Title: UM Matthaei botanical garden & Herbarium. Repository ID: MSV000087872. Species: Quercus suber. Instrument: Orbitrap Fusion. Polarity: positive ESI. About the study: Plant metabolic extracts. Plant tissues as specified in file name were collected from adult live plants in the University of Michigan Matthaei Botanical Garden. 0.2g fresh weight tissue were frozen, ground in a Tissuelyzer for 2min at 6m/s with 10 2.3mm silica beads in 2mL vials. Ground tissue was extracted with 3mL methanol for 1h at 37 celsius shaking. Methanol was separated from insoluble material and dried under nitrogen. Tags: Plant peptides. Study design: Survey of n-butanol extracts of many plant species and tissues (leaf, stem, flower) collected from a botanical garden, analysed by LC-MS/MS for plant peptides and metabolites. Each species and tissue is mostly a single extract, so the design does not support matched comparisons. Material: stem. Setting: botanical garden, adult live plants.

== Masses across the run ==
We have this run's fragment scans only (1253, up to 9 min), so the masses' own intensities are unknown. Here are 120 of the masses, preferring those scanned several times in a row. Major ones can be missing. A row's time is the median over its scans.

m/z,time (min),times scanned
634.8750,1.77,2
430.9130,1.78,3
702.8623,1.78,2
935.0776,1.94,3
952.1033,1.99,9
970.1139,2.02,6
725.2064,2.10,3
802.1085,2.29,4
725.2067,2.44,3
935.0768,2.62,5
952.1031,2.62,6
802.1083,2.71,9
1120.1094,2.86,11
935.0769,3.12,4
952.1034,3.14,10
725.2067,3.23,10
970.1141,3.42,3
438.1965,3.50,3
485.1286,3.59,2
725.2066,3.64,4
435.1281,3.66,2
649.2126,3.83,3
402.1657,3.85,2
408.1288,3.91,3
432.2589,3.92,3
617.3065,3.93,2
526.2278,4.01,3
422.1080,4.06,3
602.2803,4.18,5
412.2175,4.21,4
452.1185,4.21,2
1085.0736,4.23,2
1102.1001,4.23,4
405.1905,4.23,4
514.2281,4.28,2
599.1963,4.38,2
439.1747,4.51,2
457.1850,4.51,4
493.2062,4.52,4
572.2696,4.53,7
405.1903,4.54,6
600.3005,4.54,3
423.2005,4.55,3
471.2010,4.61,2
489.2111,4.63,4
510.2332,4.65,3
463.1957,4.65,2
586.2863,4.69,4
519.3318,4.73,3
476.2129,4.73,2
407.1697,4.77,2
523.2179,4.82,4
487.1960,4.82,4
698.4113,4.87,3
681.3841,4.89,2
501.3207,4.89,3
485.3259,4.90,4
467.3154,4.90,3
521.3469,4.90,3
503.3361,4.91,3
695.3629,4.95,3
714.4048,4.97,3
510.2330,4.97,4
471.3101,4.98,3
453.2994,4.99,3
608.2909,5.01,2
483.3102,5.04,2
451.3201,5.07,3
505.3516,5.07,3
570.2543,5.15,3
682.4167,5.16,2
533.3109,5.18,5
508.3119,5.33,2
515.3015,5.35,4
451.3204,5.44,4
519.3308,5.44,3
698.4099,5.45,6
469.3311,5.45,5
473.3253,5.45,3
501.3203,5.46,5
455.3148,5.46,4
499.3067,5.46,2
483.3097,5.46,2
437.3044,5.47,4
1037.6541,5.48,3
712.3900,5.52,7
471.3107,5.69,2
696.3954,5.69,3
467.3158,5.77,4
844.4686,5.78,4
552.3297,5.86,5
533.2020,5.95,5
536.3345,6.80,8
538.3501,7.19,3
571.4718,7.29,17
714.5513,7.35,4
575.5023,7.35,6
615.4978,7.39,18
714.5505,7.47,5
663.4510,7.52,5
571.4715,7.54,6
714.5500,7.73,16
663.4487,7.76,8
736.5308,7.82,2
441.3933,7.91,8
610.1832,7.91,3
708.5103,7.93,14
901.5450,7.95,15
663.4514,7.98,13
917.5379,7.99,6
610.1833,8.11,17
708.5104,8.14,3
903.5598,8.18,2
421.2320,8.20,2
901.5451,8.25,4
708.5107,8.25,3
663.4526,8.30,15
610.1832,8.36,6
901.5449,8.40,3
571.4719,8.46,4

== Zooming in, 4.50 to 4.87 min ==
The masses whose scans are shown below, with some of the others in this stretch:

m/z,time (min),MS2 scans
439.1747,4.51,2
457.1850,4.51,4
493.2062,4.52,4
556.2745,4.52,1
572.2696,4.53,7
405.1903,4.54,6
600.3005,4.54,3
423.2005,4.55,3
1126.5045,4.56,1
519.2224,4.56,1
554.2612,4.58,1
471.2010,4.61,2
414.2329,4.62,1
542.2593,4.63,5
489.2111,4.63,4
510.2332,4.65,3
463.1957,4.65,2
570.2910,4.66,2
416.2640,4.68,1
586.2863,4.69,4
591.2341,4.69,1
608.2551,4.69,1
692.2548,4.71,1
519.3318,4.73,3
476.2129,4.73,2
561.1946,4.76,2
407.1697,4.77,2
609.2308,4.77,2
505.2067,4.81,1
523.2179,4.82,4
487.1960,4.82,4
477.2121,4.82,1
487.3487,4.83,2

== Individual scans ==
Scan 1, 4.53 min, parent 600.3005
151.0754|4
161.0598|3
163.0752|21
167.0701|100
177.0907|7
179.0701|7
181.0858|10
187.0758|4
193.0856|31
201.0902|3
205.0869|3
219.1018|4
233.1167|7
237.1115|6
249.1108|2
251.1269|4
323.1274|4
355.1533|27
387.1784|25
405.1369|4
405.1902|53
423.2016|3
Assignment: C29H46NO12+; most likely C29H42O12 as [M+NH4]+. No structure assigned. Confidence 0.97.
Peak assignments:
  m/z 163.0752 C10H11O2+
  m/z 167.0701 C9H11O3+
  m/z 177.0907 C11H13O2+
  m/z 179.0701 C10H11O3+
  m/z 181.0858 C10H13O3+
  m/z 187.0758 C12H11O2+
  m/z 193.0856 C11H13O3+
  m/z 233.1167 C14H17O3+
  m/z 237.1115 C13H17O4+
  m/z 323.1274 C20H19O4+
  m/z 405.1902 C22H29O7+ (C7H17NO5 lost)

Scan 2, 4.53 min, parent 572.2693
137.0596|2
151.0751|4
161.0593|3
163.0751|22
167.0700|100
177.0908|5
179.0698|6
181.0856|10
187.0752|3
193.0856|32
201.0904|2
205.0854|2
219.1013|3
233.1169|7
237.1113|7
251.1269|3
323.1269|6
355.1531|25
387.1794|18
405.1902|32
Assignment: Tentatively Ssioriside, COc1cc(CC(CO)C(COC2OCC(O)C(O)C2O)Cc2cc(OC)c(O)c(OC)c2)cc(OC)c1O or a related isomer (C27H38O12, [M+NH4]+). Confidence 0.69. Class: Lignan glycosides.
Peak assignments:
  m/z 151.0751 C9H11O2+
  m/z 163.0751 C10H11O2+
  m/z 167.0700 C9H11O3+
  m/z 177.0908 C11H13O2+
  m/z 179.0698 C10H11O3+
  m/z 181.0856 C10H13O3+
  m/z 193.0856 C11H13O3+
  m/z 233.1169 C14H17O3+
  m/z 237.1113 C13H17O4+
  m/z 405.1902 C22H29O7+ (C5H13NO5 lost)

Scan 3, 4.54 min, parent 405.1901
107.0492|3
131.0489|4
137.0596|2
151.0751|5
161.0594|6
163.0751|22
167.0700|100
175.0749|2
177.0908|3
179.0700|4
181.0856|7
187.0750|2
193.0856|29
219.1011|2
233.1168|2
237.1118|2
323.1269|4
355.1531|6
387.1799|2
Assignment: Ion formula C22H29O7+; adduct and structure open. Confidence 1.00.
Peak assignments:
  m/z 151.0751 C9H11O2+
  m/z 161.0594 C10H9O2+
  m/z 163.0751 C10H11O2+
  m/z 167.0700 C9H11O3+
  m/z 181.0856 C10H13O3+
  m/z 193.0856 C11H13O3+
  m/z 323.1269 C20H19O4+
  m/z 355.1531 C21H23O5+

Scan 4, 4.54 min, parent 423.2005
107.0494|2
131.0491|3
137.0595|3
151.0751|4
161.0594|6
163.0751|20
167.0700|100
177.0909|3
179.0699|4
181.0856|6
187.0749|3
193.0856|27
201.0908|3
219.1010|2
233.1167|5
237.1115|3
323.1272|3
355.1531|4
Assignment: Tentatively 5,5'-Dimethoxysecoisolariciresinol, COc1cc(CC(CO)C(CO)Cc2cc(OC)c(O)c(OC)c2)cc(OC)c1O (C22H30O8, [M+H]+). Confidence 0.56. Class: Dibenzylbutane lignans.
Candidates for C22H30O8 [M+H]+, with the chance of each:
  5,5'-Dimethoxysecoisolariciresinol, COc1cc(CC(CO)C(CO)Cc2cc(OC)c(O)c(OC)c2)cc(OC)c1O 56%
  COc1cc(CC(O)C(O)CC(O)CCc2cc(OC)c(O)c(OC)c2)ccc1O 4%
  none of these 40%
Peak assignments:
  m/z 161.0594 C10H9O2+
  m/z 163.0751 C10H11O2+
  m/z 167.0700 C9H11O3+
  m/z 181.0856 C10H13O3+
  m/z 193.0856 C11H13O3+
  m/z 233.1167 C14H17O3+ (C8H14O5 lost)
  m/z 355.1531 C21H23O5+

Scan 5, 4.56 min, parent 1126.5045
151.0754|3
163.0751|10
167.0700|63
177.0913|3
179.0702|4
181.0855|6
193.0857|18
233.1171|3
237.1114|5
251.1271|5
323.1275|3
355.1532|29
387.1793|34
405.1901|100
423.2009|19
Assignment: Comes out with scan 2, and the two masses fit one molecule, C27H38O12, as [M+NH4]+ there and [2M+NH4]+ here. The ion is then C54H80NO24+.
Peak assignments:
  m/z 163.0751 C10H11O2+
  m/z 167.0700 C9H11O3+
  m/z 181.0855 C10H13O3+
  m/z 193.0857 C11H13O3+
  m/z 237.1114 C13H17O4+
  m/z 251.1271 C14H19O4+
  m/z 355.1532 C21H23O5+
  m/z 387.1793 C22H27O6+
  m/z 405.1901 C22H29O7+
  m/z 423.2009 C22H31O8+

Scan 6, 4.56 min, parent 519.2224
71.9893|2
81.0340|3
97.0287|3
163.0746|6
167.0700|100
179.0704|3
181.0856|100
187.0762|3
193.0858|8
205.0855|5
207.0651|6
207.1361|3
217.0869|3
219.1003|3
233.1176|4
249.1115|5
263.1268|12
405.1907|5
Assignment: Ion formula probably C27H35O10+. Confidence 0.80.
Peak assignments:
  m/z 163.0746 C10H11O2+
  m/z 167.0700 C9H11O3+
  m/z 181.0856 C10H13O3+
  m/z 193.0858 C11H13O3+
  m/z 205.0855 C12H13O3+
  m/z 207.0651 C11H11O4+
  m/z 249.1115 C14H17O4+
  m/z 263.1268 C15H19O4+
  m/z 405.1907 C22H29O7+ (C5H6O3 lost)

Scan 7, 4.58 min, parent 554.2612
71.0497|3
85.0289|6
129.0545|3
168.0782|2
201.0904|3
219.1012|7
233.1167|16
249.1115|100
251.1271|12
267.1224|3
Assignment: Tentatively COc1cc(C2c3c(cc(OC)c(O)c3OC)CC(CO)C2COC2OC(C)C(O)C(O)C2O)ccc1O or a related isomer (C27H36O11, [M+NH4]+). Confidence 0.52. Class: Lignan glycosides.
Peak assignments:
  m/z 85.0289 C4H5O2+
  m/z 219.1012 C13H15O3+
  m/z 233.1167 C14H17O3+
  m/z 249.1115 C14H17O4+
  m/z 251.1271 C14H19O4+

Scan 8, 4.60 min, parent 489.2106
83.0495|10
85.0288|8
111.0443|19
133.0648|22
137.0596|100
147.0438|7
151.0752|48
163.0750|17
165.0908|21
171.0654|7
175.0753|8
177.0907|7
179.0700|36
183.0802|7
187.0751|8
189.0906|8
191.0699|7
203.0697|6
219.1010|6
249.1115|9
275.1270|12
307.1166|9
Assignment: Ion formula probably C26H33O9+. Confidence 0.81.
Peak assignments:
  m/z 83.0495 C5H7O+
  m/z 85.0288 C4H5O2+
  m/z 111.0443 C6H7O2+
  m/z 133.0648 C9H9O+
  m/z 137.0596 C8H9O2+
  m/z 147.0438 C9H7O2+
  m/z 151.0752 C9H11O2+
  m/z 163.0750 C10H11O2+
  m/z 165.0908 C10H13O2+
  m/z 171.0654 C8H11O4+
  m/z 175.0753 C11H11O2+
  m/z 177.0907 C11H13O2+
  m/z 179.0700 C10H11O3+
  m/z 183.0802 C13H11O+
  m/z 187.0751 C12H11O2+
  m/z 189.0906 C12H13O2+
  m/z 191.0699 C11H11O3+
  m/z 203.0697 C12H11O3+
  m/z 219.1010 C13H15O3+
  m/z 249.1115 C14H17O4+
  m/z 275.1270 C16H19O4+
  m/z 307.1166 C16H19O6+ (C10H14O3 lost)

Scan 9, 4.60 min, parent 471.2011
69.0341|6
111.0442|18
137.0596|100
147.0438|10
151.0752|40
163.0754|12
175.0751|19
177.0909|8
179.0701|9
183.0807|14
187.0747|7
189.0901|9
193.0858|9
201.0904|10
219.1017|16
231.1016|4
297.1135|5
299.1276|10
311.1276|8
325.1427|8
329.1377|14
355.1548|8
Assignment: Ion formula C26H31O8+; adduct and structure open. Confidence 0.97.
Peak assignments:
  m/z 69.0341 C4H5O+
  m/z 111.0442 C6H7O2+
  m/z 137.0596 C8H9O2+
  m/z 147.0438 C9H7O2+
  m/z 151.0752 C9H11O2+
  m/z 163.0754 C10H11O2+
  m/z 175.0751 C11H11O2+
  m/z 177.0909 C11H13O2+
  m/z 179.0701 C10H11O3+
  m/z 183.0807 C13H11O+
  m/z 187.0747 C12H11O2+
  m/z 189.0901 C12H13O2+
  m/z 193.0858 C11H13O3+
  m/z 201.0904 C13H13O2+
  m/z 219.1017 C13H15O3+
  m/z 231.1016 C14H15O3+
  m/z 299.1276 C18H19O4+ (C8H12O4 lost)
  m/z 311.1276 C19H19O4+ (C7H12O4 lost)
  m/z 325.1427 C20H21O4+ (C6H10O4 lost)
  m/z 329.1377 C19H21O5+ (C7H10O3 lost)
  m/z 355.1548 C21H23O5+ (C5H8O3 lost)

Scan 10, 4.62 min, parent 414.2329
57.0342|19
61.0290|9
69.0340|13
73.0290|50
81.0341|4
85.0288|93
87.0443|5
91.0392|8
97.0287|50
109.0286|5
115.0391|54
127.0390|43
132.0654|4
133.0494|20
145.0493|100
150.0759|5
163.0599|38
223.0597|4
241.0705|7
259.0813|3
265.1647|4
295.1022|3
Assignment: Tentatively hexyl 6-O-pentopyranosylhexopyranoside, CCCCCCOC1OC(COC2OCC(O)C(O)C2O)C(O)C(O)C1O or a related isomer (C17H32O10, [M+NH4]+). Confidence 0.53. Class: Fatty Acyls.
Candidates for C17H32O10 [M+NH4]+, with the chance of each:
  hexyl 6-O-pentopyranosylhexopyranoside, CCCCCCOC1OC(COC2OCC(O)C(O)C2O)C(O)C(O)C1O 42%
  1-Hexanol arabinosylglucoside, CCCCCCOC1OC(COC2OC(CO)C(O)C2O)C(O)C(O)C1O 9%
  none of these 49%
Peak assignments:
  m/z 57.0342 C3H5O+
  m/z 61.0290 C2H5O2+
  m/z 69.0340 C4H5O+
  m/z 73.0290 C3H5O2+
  m/z 81.0341 C5H5O+
  m/z 85.0288 C4H5O2+
  m/z 87.0443 C4H7O2+
  m/z 91.0392 C3H7O3+
  m/z 97.0287 C5H5O2+
  m/z 109.0286 C6H5O2+
  m/z 115.0391 C5H7O3+
  m/z 127.0390 C6H7O3+
  m/z 133.0494 C5H9O4+
  m/z 145.0493 C6H9O4+
  m/z 150.0759 C5H12NO4+
  m/z 163.0599 C6H11O5+
  m/z 265.1647 C12H25O6+ (C5H11NO4 lost)

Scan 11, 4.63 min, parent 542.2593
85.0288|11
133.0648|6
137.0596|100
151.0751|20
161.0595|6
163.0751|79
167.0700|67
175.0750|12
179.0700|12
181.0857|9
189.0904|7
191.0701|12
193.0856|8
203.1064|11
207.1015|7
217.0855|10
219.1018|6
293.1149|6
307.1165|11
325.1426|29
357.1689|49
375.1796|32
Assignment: C26H40NO11+; most likely C26H36O11 as [M+NH4]+. No structure assigned. Confidence 0.98. Class: Lignan glycosides.
Peak assignments:
  m/z 85.0288 C4H5O2+
  m/z 133.0648 C9H9O+
  m/z 137.0596 C8H9O2+
  m/z 151.0751 C9H11O2+
  m/z 161.0595 C10H9O2+
  m/z 163.0751 C10H11O2+
  m/z 167.0700 C9H11O3+
  m/z 175.0750 C11H11O2+
  m/z 179.0700 C10H11O3+
  m/z 181.0857 C10H13O3+
  m/z 189.0904 C12H13O2+
  m/z 191.0701 C11H11O3+
  m/z 193.0856 C11H13O3+
  m/z 203.1064 C13H15O2+
  m/z 207.1015 C12H15O3+
  m/z 217.0855 C13H13O3+
  m/z 219.1018 C13H15O3+
  m/z 307.1165 C16H19O6+
  m/z 375.1796 C21H27O6+ (C5H13NO5 lost)

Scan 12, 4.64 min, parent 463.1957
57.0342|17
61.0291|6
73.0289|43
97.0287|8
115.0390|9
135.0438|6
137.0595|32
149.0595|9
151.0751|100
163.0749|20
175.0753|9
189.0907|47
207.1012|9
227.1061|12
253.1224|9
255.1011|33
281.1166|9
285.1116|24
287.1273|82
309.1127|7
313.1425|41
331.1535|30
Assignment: Ion formula probably C24H31O9+. Confidence 0.81.
Peak assignments:
  m/z 57.0342 C3H5O+
  m/z 61.0291 C2H5O2+
  m/z 73.0289 C3H5O2+
  m/z 97.0287 C5H5O2+
  m/z 115.0390 C5H7O3+
  m/z 135.0438 C8H7O2+
  m/z 137.0595 C8H9O2+
  m/z 149.0595 C9H9O2+
  m/z 151.0751 C9H11O2+
  m/z 163.0749 C10H11O2+
  m/z 175.0753 C11H11O2+
  m/z 189.0907 C12H13O2+
  m/z 207.1012 C12H15O3+
  m/z 227.1061 C15H15O2+
  m/z 253.1224 C17H17O2+
  m/z 255.1011 C16H15O3+
  m/z 281.1166 C18H17O3+ (C6H14O6 lost)
  m/z 285.1116 C17H17O4+ (C7H14O5 lost)
  m/z 287.1273 C17H19O4+ (C7H12O5 lost)
  m/z 313.1425 C19H21O4+ (C5H10O5 lost)
  m/z 331.1535 C19H23O5+ (C5H8O4 lost)

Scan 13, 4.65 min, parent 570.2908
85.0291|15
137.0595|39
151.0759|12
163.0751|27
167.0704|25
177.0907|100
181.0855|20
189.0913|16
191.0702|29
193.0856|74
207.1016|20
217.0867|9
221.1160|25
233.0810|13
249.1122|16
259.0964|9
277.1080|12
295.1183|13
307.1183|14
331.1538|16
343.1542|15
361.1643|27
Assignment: C28H44NO11+; most likely C28H40O11 as [M+NH4]+. No structure assigned. A better scan would help confirm this. Confidence 0.78.
Peak assignments:
  m/z 85.0291 C4H5O2+
  m/z 137.0595 C8H9O2+
  m/z 151.0759 C9H11O2+
  m/z 163.0751 C10H11O2+
  m/z 167.0704 C9H11O3+
  m/z 177.0907 C11H13O2+
  m/z 181.0855 C10H13O3+
  m/z 189.0913 C12H13O2+
  m/z 191.0702 C11H11O3+
  m/z 193.0856 C11H13O3+
  m/z 207.1016 C12H15O3+
  m/z 221.1160 C13H17O3+
  m/z 233.0810 C13H13O4+
  m/z 249.1122 C14H17O4+
  m/z 259.0964 C15H15O4+
  m/z 295.1183 C15H19O6+
  m/z 307.1183 C16H19O6+
  m/z 331.1538 C19H23O5+
  m/z 361.1643 C20H25O6+

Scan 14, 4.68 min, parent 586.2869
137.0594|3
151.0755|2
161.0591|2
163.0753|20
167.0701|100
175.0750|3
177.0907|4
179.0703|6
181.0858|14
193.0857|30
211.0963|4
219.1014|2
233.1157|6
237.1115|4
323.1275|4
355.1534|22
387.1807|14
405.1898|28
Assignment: C28H44NO12+; most likely C28H40O12 as [M+NH4]+. No structure assigned. Confidence 1.00. Class: Lignan glycosides.
Candidates for C28H40O12 [M+NH4]+, with the chance of each:
  COc1cc(CC(CO)C(COC2OC(C)C(O)C(O)C2O)Cc2cc(OC)c(O)c(OC)c2)cc(OC)c1O 45%
  none of these 55%
Peak assignments:
  m/z 163.0753 C10H11O2+
  m/z 167.0701 C9H11O3+
  m/z 177.0907 C11H13O2+
  m/z 179.0703 C10H11O3+
  m/z 181.0858 C10H13O3+
  m/z 193.0857 C11H13O3+
  m/z 211.0963 C11H15O4+
  m/z 405.1898 C22H29O7+ (C6H15NO5 lost)

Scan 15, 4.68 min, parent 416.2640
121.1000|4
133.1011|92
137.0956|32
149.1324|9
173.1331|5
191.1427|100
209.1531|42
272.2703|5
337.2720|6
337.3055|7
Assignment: C21H38NO7+; most likely C21H34O7 as [M+NH4]+. No structure assigned. Confidence 0.74.
Peak assignments:
  m/z 133.1011 C10H13+
  m/z 137.0956 C9H13O+
  m/z 149.1324 C11H17+
  m/z 173.1331 C13H17+
  m/z 191.1427 C13H19O+
  m/z 209.1531 C13H21O2+

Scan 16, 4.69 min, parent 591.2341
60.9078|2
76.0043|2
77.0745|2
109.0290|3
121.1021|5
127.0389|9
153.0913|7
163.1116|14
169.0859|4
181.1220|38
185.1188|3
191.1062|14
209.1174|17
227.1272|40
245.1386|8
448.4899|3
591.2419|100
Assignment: By mass alone: 169.0859 C9H13O3+, 163.1116 C11H15O+, 153.0913 C9H13O2+, 127.0389 C6H7O3+.

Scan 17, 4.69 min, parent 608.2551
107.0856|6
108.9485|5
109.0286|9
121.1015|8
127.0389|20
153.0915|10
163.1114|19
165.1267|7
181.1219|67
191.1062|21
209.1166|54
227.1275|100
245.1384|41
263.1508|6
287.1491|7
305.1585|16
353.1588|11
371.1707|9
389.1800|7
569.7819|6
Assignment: C26H42NO15+; most likely C26H38O15 as [M+NH4]+. No structure assigned. A better scan would help confirm this. Confidence 0.81.
Peak assignments:
  m/z 107.0856 C8H11+
  m/z 109.0286 C6H5O2+
  m/z 121.1015 C9H13+
  m/z 127.0389 C6H7O3+
  m/z 153.0915 C9H13O2+
  m/z 163.1114 C11H15O+
  m/z 165.1267 C11H17O+
  m/z 181.1219 C11H17O2+
  m/z 191.1062 C12H15O2+
  m/z 209.1166 C12H17O3+
  m/z 227.1275 C12H19O4+
  m/z 245.1384 C12H21O5+
  m/z 287.1491 C14H23O6+
  m/z 305.1585 C14H25O7+
  m/z 353.1588 C18H25O7+
  m/z 371.1707 C18H27O8+
  m/z 389.1800 C18H29O9+

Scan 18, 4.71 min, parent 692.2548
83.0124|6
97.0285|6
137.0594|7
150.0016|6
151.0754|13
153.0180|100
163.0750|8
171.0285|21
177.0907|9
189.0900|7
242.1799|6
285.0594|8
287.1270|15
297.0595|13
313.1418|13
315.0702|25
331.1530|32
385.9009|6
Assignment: C33H42NO15+; most likely C33H38O15 as [M+NH4]+. No structure assigned. Confidence 0.99. Class: 2-arylbenzofuran flavonoids.
Peak assignments:
  m/z 83.0124 C4H3O2+
  m/z 97.0285 C5H5O2+
  m/z 137.0594 C8H9O2+
  m/z 151.0754 C9H11O2+
  m/z 153.0180 C7H5O4+
  m/z 163.0750 C10H11O2+
  m/z 171.0285 C7H7O5+
  m/z 177.0907 C11H13O2+
  m/z 189.0900 C12H13O2+
  m/z 285.0594 C12H13O8+
  m/z 287.1270 C17H19O4+
  m/z 297.0595 C13H13O8+
  m/z 315.0702 C13H15O9+
  m/z 331.1530 C19H23O5+

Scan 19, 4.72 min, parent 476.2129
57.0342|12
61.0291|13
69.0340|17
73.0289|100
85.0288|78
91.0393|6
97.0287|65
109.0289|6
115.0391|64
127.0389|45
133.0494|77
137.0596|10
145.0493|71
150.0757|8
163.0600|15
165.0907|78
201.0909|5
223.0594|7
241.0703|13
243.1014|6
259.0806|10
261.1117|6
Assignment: C21H34NO11+; most likely C21H30O11 as [M+NH4]+. No structure assigned. Confidence 1.00. Class: Organooxygen compounds.
Candidates for C21H30O11 [M+NH4]+, with the chance of each:
  Gein, C=CCc1ccc(OC2OC(COC3OCC(O)C(O)C3O)C(O)C(O)C2O)c(OC)c1 44%
  none of these 56%
Peak assignments:
  m/z 57.0342 C3H5O+
  m/z 61.0291 C2H5O2+
  m/z 69.0340 C4H5O+
  m/z 73.0289 C3H5O2+
  m/z 85.0288 C4H5O2+
  m/z 91.0393 C3H7O3+
  m/z 97.0287 C5H5O2+
  m/z 109.0289 C6H5O2+
  m/z 115.0391 C5H7O3+
  m/z 127.0389 C6H7O3+
  m/z 133.0494 C5H9O4+
  m/z 137.0596 C8H9O2+
  m/z 145.0493 C6H9O4+
  m/z 150.0757 C5H12NO4+
  m/z 163.0600 C6H11O5+
  m/z 165.0907 C10H13O2+
  m/z 201.0909 C13H13O2+
  m/z 223.0594 C11H11O5+
  m/z 241.0703 C11H13O6+
  m/z 243.1014 C15H15O3+
  m/z 259.0806 C11H15O7+
  m/z 261.1117 C15H17O4+

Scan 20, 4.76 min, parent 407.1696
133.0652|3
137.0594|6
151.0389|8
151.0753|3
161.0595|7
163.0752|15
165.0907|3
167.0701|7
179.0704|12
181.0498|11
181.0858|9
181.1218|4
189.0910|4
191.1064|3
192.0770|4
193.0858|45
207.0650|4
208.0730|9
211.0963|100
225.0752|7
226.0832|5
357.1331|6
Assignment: Tentatively COc1cc(CCCO)ccc1OC(CO)C(=O)c1cc(OC)c(O)c(OC)c1 or a related isomer (C21H26O8, [M+H]+). Confidence 0.51.
Candidates for C21H26O8 [M+H]+, with the chance of each:
  COc1cc(CCCO)ccc1OC(CO)C(=O)c1cc(OC)c(O)c(OC)c1 26%
  none of these 74%
Peak assignments:
  m/z 137.0594 C8H9O2+
  m/z 151.0389 C8H7O3+
  m/z 161.0595 C10H9O2+
  m/z 163.0752 C10H11O2+
  m/z 167.0701 C9H11O3+
  m/z 179.0704 C10H11O3+
  m/z 181.0498 C9H9O4+
  m/z 181.0858 C10H13O3+
  m/z 181.1218 C11H17O2+
  m/z 193.0858 C11H13O3+
  m/z 211.0963 C11H15O4+ (C10H12O4 lost)
  m/z 225.0752 C11H13O5+ (C10H14O3 lost)
  m/z 357.1331 C20H21O6+

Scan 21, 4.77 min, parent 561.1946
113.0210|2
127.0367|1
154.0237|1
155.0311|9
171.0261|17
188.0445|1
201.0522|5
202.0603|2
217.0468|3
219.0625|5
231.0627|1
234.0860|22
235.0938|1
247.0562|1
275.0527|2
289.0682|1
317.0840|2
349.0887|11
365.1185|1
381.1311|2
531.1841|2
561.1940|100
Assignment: Ion formula probably C26H34NaO12+. A better scan would help confirm this. Confidence 0.83.
Peak assignments:
  m/z 113.0210 C3H6NaO3+
  m/z 127.0367 C4H8NaO3+
  m/z 155.0311 C5H8NaO4+
  m/z 171.0261 C5H8NaO5+
  m/z 201.0522 C10H10NaO3+
  m/z 217.0468 C10H10NaO4+
  m/z 219.0625 C10H12NaO4+
  m/z 231.0627 C11H12NaO4+
  m/z 234.0860 C11H15NaO4+•
  m/z 235.0938 C11H16NaO4+
  m/z 275.0527 C12H12NaO6+
  m/z 289.0682 C13H14NaO6+
  m/z 317.0840 C11H18NaO9+
  m/z 349.0887 C15H18NaO8+
  m/z 381.1311 C20H22NaO6+ (C6H12O6 lost)
  m/z 531.1841 C25H32NaO11+ (CH2O lost)
  m/z 561.1940 C26H34NaO12+ (precursor)

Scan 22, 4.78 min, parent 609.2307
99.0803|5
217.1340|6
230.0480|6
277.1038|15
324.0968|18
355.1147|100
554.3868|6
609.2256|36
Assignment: C31H38NaO11+; most likely C31H38O11 as [M+Na]+. No structure assigned. Confidence 0.96.
Peak assignments:
  m/z 99.0803 C6H11O+
  m/z 277.1038 C13H18NaO5+
  m/z 324.0968 C17H17NaO5+•
  m/z 355.1147 C18H20NaO6+
  m/z 609.2256 C31H38NaO11+ (precursor)

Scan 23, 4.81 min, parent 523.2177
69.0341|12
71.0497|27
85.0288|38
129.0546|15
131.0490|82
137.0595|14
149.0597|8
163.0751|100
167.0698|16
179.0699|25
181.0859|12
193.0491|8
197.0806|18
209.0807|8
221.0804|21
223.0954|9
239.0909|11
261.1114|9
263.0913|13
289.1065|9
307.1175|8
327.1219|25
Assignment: C26H35O11+; most likely C26H34O11 as [M+H]+. No structure assigned. Confidence 0.77.
Peak assignments:
  m/z 69.0341 C4H5O+
  m/z 71.0497 C4H7O+
  m/z 85.0288 C4H5O2+
  m/z 129.0546 C6H9O3+
  m/z 131.0490 C9H7O+
  m/z 137.0595 C8H9O2+
  m/z 149.0597 C9H9O2+
  m/z 163.0751 C10H11O2+
  m/z 167.0698 C9H11O3+
  m/z 179.0699 C10H11O3+
  m/z 181.0859 C10H13O3+
  m/z 193.0491 C10H9O4+
  m/z 197.0806 C10H13O4+
  m/z 209.0807 C11H13O4+
  m/z 221.0804 C12H13O4+
  m/z 223.0954 C12H15O4+
  m/z 239.0909 C12H15O5+
  m/z 261.1114 C15H17O4+
  m/z 263.0913 C14H15O5+
  m/z 289.1065 C16H17O5+
  m/z 307.1175 C16H19O6+
  m/z 327.1219 C19H19O5+ (C7H16O6 lost)

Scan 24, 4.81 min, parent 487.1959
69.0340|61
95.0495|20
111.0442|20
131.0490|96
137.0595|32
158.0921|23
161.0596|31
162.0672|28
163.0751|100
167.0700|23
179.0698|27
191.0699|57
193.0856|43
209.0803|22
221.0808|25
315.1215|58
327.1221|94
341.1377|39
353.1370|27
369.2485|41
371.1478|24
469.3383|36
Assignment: Ion formula C26H31O9+; adduct and structure open. Confidence 0.93.
Peak assignments:
  m/z 69.0340 C4H5O+
  m/z 95.0495 C6H7O+
  m/z 111.0442 C6H7O2+
  m/z 131.0490 C9H7O+
  m/z 137.0595 C8H9O2+
  m/z 161.0596 C10H9O2+
  m/z 162.0672 C10H10O2+•
  m/z 163.0751 C10H11O2+
  m/z 167.0700 C9H11O3+
  m/z 179.0698 C10H11O3+
  m/z 191.0699 C11H11O3+
  m/z 193.0856 C11H13O3+
  m/z 209.0803 C11H13O4+
  m/z 221.0808 C12H13O4+
  m/z 315.1215 C18H19O5+ (C8H12O4 lost)
  m/z 327.1221 C19H19O5+ (C7H12O4 lost)
  m/z 341.1377 C20H21O5+ (C6H10O4 lost)
  m/z 353.1370 C21H21O5+ (C5H10O4 lost)
  m/z 371.1478 C21H23O6+ (C5H8O3 lost)

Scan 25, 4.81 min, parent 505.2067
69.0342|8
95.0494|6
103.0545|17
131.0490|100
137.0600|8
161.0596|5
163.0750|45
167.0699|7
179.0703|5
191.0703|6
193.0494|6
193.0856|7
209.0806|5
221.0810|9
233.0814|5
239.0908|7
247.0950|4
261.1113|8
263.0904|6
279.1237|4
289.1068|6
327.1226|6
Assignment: Ion formula probably C26H33O10+. Confidence 0.61.
Peak assignments:
  m/z 69.0342 C4H5O+
  m/z 95.0494 C6H7O+
  m/z 103.0545 C8H7+
  m/z 131.0490 C9H7O+
  m/z 137.0600 C8H9O2+
  m/z 161.0596 C10H9O2+
  m/z 163.0750 C10H11O2+
  m/z 167.0699 C9H11O3+
  m/z 179.0703 C10H11O3+
  m/z 191.0703 C11H11O3+
  m/z 193.0494 C10H9O4+
  m/z 193.0856 C11H13O3+
  m/z 209.0806 C11H13O4+
  m/z 221.0810 C12H13O4+
  m/z 233.0814 C13H13O4+
  m/z 239.0908 C12H15O5+
  m/z 261.1113 C15H17O4+
  m/z 263.0904 C14H15O5+
  m/z 289.1068 C16H17O5+
  m/z 327.1226 C19H19O5+ (C7H14O5 lost)

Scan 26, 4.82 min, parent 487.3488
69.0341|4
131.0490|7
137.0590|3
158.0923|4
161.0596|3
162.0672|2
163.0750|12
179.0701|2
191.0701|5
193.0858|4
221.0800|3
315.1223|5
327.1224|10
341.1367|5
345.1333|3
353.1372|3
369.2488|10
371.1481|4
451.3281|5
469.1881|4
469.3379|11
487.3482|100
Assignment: C24H47N4O6+; most likely C24H46N4O6 as [M+H]+. No structure assigned. A better scan would help confirm this. Confidence 0.84.
Peak assignments:
  m/z 69.0341 C4H5O+
  m/z 131.0490 C9H7O+
  m/z 137.0590 C8H9O2+
  m/z 158.0923 C6H12N3O2+
  m/z 161.0596 C10H9O2+
  m/z 162.0672 C10H10O2+•
  m/z 163.0750 C10H11O2+
  m/z 179.0701 C10H11O3+
  m/z 191.0701 C11H11O3+
  m/z 193.0858 C11H13O3+
  m/z 221.0800 C12H13O4+
  m/z 369.2488 C18H33N4O4+ (C6H14O2 lost)
  m/z 451.3281 C24H43N4O4+ (2 H2O lost)
  m/z 469.3379 C24H45N4O5+ (H2O lost)
  m/z 487.3482 C24H47N4O6+ (precursor)

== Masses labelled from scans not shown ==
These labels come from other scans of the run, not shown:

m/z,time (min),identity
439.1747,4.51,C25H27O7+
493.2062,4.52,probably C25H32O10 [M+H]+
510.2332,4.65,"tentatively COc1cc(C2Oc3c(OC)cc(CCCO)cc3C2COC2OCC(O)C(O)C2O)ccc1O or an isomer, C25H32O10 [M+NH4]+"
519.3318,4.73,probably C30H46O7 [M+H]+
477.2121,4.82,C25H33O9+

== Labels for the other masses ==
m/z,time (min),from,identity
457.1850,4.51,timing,probably [M+H-2H2O]+ of the molecule that gives 493.2062 (C25H32O10)
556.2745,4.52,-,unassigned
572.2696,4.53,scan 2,"tentatively Ssioriside or an isomer, C27H38O12 [M+NH4]+"
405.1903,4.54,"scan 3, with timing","probably [M+H-H2O]+ of the molecule that gives 423.2005 (tentatively 5,5'-Dimethoxysecoisolariciresinol)"
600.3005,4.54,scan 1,probably C29H42O12 [M+NH4]+
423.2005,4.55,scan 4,"tentatively 5,5'-Dimethoxysecoisolariciresinol, C22H30O8 [M+H]+"
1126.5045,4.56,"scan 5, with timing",probably [2M+NH4]+ of the molecule that gives 572.2696 (tentatively Ssioriside or an isomer)
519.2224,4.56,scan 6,tentatively C27H35O10+
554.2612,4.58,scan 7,"tentatively COc1cc(C2c3c(cc(OC)c(O)c3OC)CC(CO)C2COC2OC(C)C(O)C(O)C2O)ccc1O or an isomer, C27H36O11 [M+NH4]+"
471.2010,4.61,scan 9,C26H31O8+
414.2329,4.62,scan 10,"tentatively hexyl 6-O-pentopyranosylhexopyranoside or an isomer, C17H32O10 [M+NH4]+"
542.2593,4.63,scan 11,probably C26H36O11 [M+NH4]+
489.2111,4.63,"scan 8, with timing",probably [M+H-2H2O]+ of the molecule that gives 542.2593 (C26H36O11)
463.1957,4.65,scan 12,tentatively C24H31O9+
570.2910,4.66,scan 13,probably C28H40O11 [M+NH4]+
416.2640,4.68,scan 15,probably C21H34O7 [M+NH4]+
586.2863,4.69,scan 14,probably C28H40O12 [M+NH4]+
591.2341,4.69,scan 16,unassigned
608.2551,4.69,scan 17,probably C26H38O15 [M+NH4]+
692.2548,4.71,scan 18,probably C33H38O15 [M+NH4]+
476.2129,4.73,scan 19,probably C21H30O11 [M+NH4]+
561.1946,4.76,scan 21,tentatively C26H34NaO12+
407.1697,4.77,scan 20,"tentatively COc1cc(CCCO)ccc1OC(CO)C(=O)c1cc(OC)c(O)c(OC)c1 or an isomer, C21H26O8 [M+H]+"
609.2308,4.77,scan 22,probably C31H38O11 [M+Na]+
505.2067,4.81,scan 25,tentatively C26H33O10+
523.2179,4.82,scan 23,probably C26H34O11 [M+H]+
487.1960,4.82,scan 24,C26H31O9+
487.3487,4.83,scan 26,probably C24H46N4O6 [M+H]+

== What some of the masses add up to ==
- At 4.52 min, 2 masses probably come from one molecule, C25H32O10: 493.2062 [M+H]+ and 457.1850 [M+H-2H2O]+.
- At 4.53 min, 2 masses probably come from one molecule, tentatively Ssioriside or an isomer (C27H38O12): 572.2696 [M+NH4]+ and 1126.5045 [2M+NH4]+.
- At 4.55 min, 2 masses probably come from one molecule, tentatively 5,5'-Dimethoxysecoisolariciresinol (C22H30O8): 423.2005 [M+H]+ and 405.1903 [M+H-H2O]+.
- At 4.63 min, 2 masses probably come from one molecule, C26H36O11: 542.2593 [M+NH4]+ and 489.2111 [M+H-2H2O]+.